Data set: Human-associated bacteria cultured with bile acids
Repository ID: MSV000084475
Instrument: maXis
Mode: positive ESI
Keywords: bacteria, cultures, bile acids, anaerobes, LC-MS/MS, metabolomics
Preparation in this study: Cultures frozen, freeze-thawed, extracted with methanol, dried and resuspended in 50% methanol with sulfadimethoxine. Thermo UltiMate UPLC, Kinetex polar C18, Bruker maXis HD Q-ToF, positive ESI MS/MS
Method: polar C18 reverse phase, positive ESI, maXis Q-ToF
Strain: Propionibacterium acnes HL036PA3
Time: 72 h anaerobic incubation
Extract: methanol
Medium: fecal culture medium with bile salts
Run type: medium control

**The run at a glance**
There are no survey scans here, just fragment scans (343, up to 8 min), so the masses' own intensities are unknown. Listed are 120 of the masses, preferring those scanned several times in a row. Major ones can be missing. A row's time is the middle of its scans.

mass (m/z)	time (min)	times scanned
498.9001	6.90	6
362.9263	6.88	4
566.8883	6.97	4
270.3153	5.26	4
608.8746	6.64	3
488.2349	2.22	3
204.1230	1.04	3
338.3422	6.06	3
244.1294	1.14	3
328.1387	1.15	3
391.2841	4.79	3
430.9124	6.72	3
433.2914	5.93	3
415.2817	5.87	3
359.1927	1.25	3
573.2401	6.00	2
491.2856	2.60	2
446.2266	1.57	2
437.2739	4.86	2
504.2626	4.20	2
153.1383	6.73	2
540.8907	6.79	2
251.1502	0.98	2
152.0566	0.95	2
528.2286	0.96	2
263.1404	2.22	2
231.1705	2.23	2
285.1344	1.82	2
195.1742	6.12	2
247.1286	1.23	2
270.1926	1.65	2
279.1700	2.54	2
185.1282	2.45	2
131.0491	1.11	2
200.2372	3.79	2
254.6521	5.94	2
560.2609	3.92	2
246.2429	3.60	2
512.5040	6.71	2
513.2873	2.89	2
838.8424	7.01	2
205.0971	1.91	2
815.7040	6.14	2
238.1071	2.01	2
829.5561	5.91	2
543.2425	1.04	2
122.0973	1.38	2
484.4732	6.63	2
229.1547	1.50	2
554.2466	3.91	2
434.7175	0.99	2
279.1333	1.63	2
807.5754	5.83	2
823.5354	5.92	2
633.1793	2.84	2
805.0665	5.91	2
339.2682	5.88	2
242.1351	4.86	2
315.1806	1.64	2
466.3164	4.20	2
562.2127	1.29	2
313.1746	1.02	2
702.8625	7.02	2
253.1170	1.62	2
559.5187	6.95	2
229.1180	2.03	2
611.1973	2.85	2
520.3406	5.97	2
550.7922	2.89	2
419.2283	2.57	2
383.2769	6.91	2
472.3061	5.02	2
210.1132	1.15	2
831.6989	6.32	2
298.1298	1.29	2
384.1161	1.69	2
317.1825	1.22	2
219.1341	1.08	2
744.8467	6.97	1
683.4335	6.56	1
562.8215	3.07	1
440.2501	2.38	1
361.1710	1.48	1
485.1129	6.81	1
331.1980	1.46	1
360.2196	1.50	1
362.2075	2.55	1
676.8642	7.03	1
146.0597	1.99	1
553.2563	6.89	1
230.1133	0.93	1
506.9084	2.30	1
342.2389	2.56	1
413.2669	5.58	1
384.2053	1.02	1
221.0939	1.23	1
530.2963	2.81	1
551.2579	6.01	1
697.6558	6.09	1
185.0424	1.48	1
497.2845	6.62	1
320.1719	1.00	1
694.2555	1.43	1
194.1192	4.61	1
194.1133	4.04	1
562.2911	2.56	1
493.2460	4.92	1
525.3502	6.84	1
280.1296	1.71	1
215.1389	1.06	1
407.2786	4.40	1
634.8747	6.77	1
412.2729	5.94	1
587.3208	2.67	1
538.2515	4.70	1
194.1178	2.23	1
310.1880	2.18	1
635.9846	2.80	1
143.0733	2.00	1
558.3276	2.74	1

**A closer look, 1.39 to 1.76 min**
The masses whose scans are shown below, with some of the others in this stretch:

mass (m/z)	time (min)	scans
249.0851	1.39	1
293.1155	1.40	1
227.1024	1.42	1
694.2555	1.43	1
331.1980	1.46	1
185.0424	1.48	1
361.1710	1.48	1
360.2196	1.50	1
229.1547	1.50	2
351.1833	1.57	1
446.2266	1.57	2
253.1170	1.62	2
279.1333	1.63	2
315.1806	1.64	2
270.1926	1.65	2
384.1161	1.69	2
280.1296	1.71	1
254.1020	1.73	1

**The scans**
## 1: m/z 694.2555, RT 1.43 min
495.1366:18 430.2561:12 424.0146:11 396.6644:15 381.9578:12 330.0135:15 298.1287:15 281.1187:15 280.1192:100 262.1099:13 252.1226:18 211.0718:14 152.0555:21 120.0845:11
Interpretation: Best ion formula, uncertain: C29H44NO18+. This scan alone may not settle the call. (p = 0.78).
Peaks: 152.0555 C4H10NO5+; 252.1226 C13H18NO4+; 280.1192 C14H18NO5+; 281.1187 C18H17O3+; 298.1287 C14H20NO6+; 430.2561 C22H38O8+•; 495.1366 C19H27O15+

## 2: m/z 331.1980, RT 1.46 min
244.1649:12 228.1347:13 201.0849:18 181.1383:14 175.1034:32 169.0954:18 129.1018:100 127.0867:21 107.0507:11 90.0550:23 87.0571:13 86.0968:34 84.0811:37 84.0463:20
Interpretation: Best ion formula, uncertain: C14H27N4O5+. (p = 0.57).
Peaks: 84.0811 C5H10N+; 86.0968 C5H12N+; 90.0550 C3H8NO2+; 127.0867 C6H11N2O+; 129.1018 C6H13N2O+; 228.1347 C10H18N3O3+; 244.1649 C11H22N3O3+
Possible structures for C14H26N4O5 [M+H]+ (probability): 0.19 CC(=O)NC(CCCCN)C(=O)NC(C)C(=O)NC(C)C(=O)O; 0.81 other

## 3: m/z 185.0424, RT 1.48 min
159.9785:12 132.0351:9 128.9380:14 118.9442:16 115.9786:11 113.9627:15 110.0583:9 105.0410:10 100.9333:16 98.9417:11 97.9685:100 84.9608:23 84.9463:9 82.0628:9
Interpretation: No confident match or formula.

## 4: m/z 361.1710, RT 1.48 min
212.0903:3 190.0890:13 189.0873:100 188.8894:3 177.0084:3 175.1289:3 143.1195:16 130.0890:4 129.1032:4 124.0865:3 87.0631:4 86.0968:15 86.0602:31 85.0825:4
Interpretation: By mass alone: 86.0968 C5H12N+, 86.0602 C4H8NO+.

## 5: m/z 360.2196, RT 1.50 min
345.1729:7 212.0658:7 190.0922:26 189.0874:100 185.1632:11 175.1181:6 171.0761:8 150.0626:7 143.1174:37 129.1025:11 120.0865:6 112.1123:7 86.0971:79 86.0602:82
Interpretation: Best ion formula, uncertain: C21H30NO4+. This scan alone may not settle the call. Much of the strong signal is not assigned to this ion.

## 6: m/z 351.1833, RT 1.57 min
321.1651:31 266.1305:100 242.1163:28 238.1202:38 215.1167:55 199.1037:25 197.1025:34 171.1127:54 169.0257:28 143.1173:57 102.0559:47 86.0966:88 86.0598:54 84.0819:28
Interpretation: Best ion formula, uncertain: C19H28ClN2O2+. This scan alone may not settle the call.

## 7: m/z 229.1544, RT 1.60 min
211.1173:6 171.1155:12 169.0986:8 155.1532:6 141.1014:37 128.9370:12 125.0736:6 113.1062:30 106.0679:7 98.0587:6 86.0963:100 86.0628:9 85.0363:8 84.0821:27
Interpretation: Best ion formula, uncertain: C11H21N2O3+. (p = 0.53).
Peaks: 86.0963 C5H12N+; 141.1014 C7H13N2O+

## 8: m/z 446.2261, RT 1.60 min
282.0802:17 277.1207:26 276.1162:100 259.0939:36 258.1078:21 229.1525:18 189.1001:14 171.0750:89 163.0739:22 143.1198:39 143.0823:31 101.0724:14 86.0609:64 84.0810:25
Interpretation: Likely formula C18H31N5O8 ([M+H]+, ion C18H32N5O8+). This scan alone may not settle the call. (p = 0.87).
Peaks: 84.0810 C5H10N+; 86.0609 C4H8NO+; 143.0823 C6H11N2O2+; 163.0739 C8H9N3O+•; 171.0750 C5H9N5O2+•; 258.1078 C10H16N3O5+; 259.0939 C10H15N2O6+; 276.1162 C5H18N5O8+

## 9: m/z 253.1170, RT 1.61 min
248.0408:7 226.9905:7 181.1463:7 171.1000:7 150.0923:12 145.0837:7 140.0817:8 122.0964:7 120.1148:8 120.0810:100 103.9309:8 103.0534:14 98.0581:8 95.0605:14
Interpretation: Best ion formula, uncertain: C12H17N2O4+. (p = 0.53).
Peaks: 95.0605 C5H7N2+; 103.0534 C8H7+; 120.0810 C8H10N+; 122.0964 C8H12N+

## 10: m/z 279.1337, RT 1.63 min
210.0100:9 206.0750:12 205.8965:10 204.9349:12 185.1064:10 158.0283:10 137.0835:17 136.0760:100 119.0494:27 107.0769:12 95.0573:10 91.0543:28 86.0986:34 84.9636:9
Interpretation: Likely formula C14H18N2O4 ([M+H]+, ion C14H19N2O4+). (p = 0.82). Likely class: Carboxylic acids and derivatives.
Peaks: 91.0543 C7H7+; 119.0494 C8H7O+; 136.0760 C8H10NO+; 137.0835 C8H11NO+•; 185.1064 C12H13N2+

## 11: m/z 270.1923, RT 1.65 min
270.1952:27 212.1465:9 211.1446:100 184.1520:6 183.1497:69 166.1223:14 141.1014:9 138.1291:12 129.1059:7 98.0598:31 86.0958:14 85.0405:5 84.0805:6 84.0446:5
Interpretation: Tentatively cyclo(L-Leu-Arg), CC(C)CC1NC(=O)C(CCCNC(=N)N)NC1=O or a related isomer (C12H23N5O2, [M+H]+). (p = 0.52). Likely class: Carboxylic acids and derivatives.
Peaks: 84.0446 C4H6NO+; 84.0805 C5H10N+; 85.0405 C3H5N2O+; 86.0958 C5H12N+; 98.0598 C5H8NO+; 141.1014 C7H13N2O+; 166.1223 C10H16NO+; 183.1497 C10H19N2O+; 211.1446 C11H19N2O2+; 270.1952 C12H24N5O2+ precursor
Possible structures for C12H23N5O2 [M+H]+ (probability): 0.44 cyclo(L-Leu-Arg), CC(C)CC1NC(=O)C(CCCNC(=N)N)NC1=O; 0.07 CCC(C)C1NC(=O)C(CCCNC(=N)N)NC1=O (in silico); 0.49 other

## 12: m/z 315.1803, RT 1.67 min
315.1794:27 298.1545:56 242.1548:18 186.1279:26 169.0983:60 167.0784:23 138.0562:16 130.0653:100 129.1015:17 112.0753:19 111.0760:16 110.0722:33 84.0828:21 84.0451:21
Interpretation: Best ion formula, uncertain: C17H23N4O2+. This scan alone may not settle the call.

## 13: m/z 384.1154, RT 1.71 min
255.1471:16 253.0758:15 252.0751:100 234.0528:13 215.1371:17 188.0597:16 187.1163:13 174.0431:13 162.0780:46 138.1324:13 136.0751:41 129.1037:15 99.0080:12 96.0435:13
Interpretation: [M+H]+ of C14H17N5O8; best candidate, uncertain: S-N6-succinyladenosine, O=C(O)CC(Nc1ncnc2c1ncn2C1OC(CO)C(O)C1O)C(=O)O. (p = 0.56).
Peaks: 96.0435 C5H6NO+; 99.0080 C4H3O3+; 136.0751 C8H10NO+; 162.0780 C7H8N5+; 174.0431 C9H6N2O2+•; 252.0751 C11H12N2O5+•
Possible structures for C14H17N5O8 [M+H]+ (probability): 0.56 S-N6-succinyladenosine, O=C(O)CC(Nc1ncnc2c1ncn2C1OC(CO)C(O)C1O)C(=O)O; 0.44 other

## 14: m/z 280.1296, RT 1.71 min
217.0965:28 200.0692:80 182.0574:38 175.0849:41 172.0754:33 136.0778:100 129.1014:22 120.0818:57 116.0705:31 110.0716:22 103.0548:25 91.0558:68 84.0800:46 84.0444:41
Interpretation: Best ion formula, uncertain: C13H18N3O4+. This scan alone may not settle the call.

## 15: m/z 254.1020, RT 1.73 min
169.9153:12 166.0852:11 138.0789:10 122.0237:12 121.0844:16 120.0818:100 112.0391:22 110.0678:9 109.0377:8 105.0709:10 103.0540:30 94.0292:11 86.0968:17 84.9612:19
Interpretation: Best ion formula, uncertain: C12H16NO5+.

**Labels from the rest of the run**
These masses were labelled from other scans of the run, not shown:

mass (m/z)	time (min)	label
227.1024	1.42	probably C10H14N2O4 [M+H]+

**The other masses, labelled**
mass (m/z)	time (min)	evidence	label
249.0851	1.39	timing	probably [M+Na]+ of the molecule that gives 227.1024 (C10H14N2O4)
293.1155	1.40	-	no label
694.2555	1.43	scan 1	tentatively C29H44NO18+
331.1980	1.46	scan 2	tentatively C14H27N4O5+
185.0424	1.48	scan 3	no label
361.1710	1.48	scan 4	no label
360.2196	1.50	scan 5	tentatively C21H30NO4+ (the spectrum may be mixed)
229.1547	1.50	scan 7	tentatively C11H21N2O3+
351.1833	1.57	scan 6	tentatively C19H28ClN2O2+
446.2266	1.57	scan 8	probably C18H31N5O8 [M+H]+
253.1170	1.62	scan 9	tentatively C12H17N2O4+
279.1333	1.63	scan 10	probably C14H18N2O4 [M+H]+
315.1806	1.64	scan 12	tentatively C17H23N4O2+
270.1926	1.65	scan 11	tentatively cyclo(L-Leu-Arg) or an isomer, C12H23N5O2 [M+H]+
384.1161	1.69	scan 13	tentatively S-N6-succinyladenosine, C14H17N5O8 [M+H]+
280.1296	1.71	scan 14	tentatively C13H18N3O4+
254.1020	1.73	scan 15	tentatively C12H16NO5+

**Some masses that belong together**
- At 1.42 min, 2 masses probably come from one molecule, C10H14N2O4: 227.1024 [M+H]+ and 249.0851 [M+Na]+.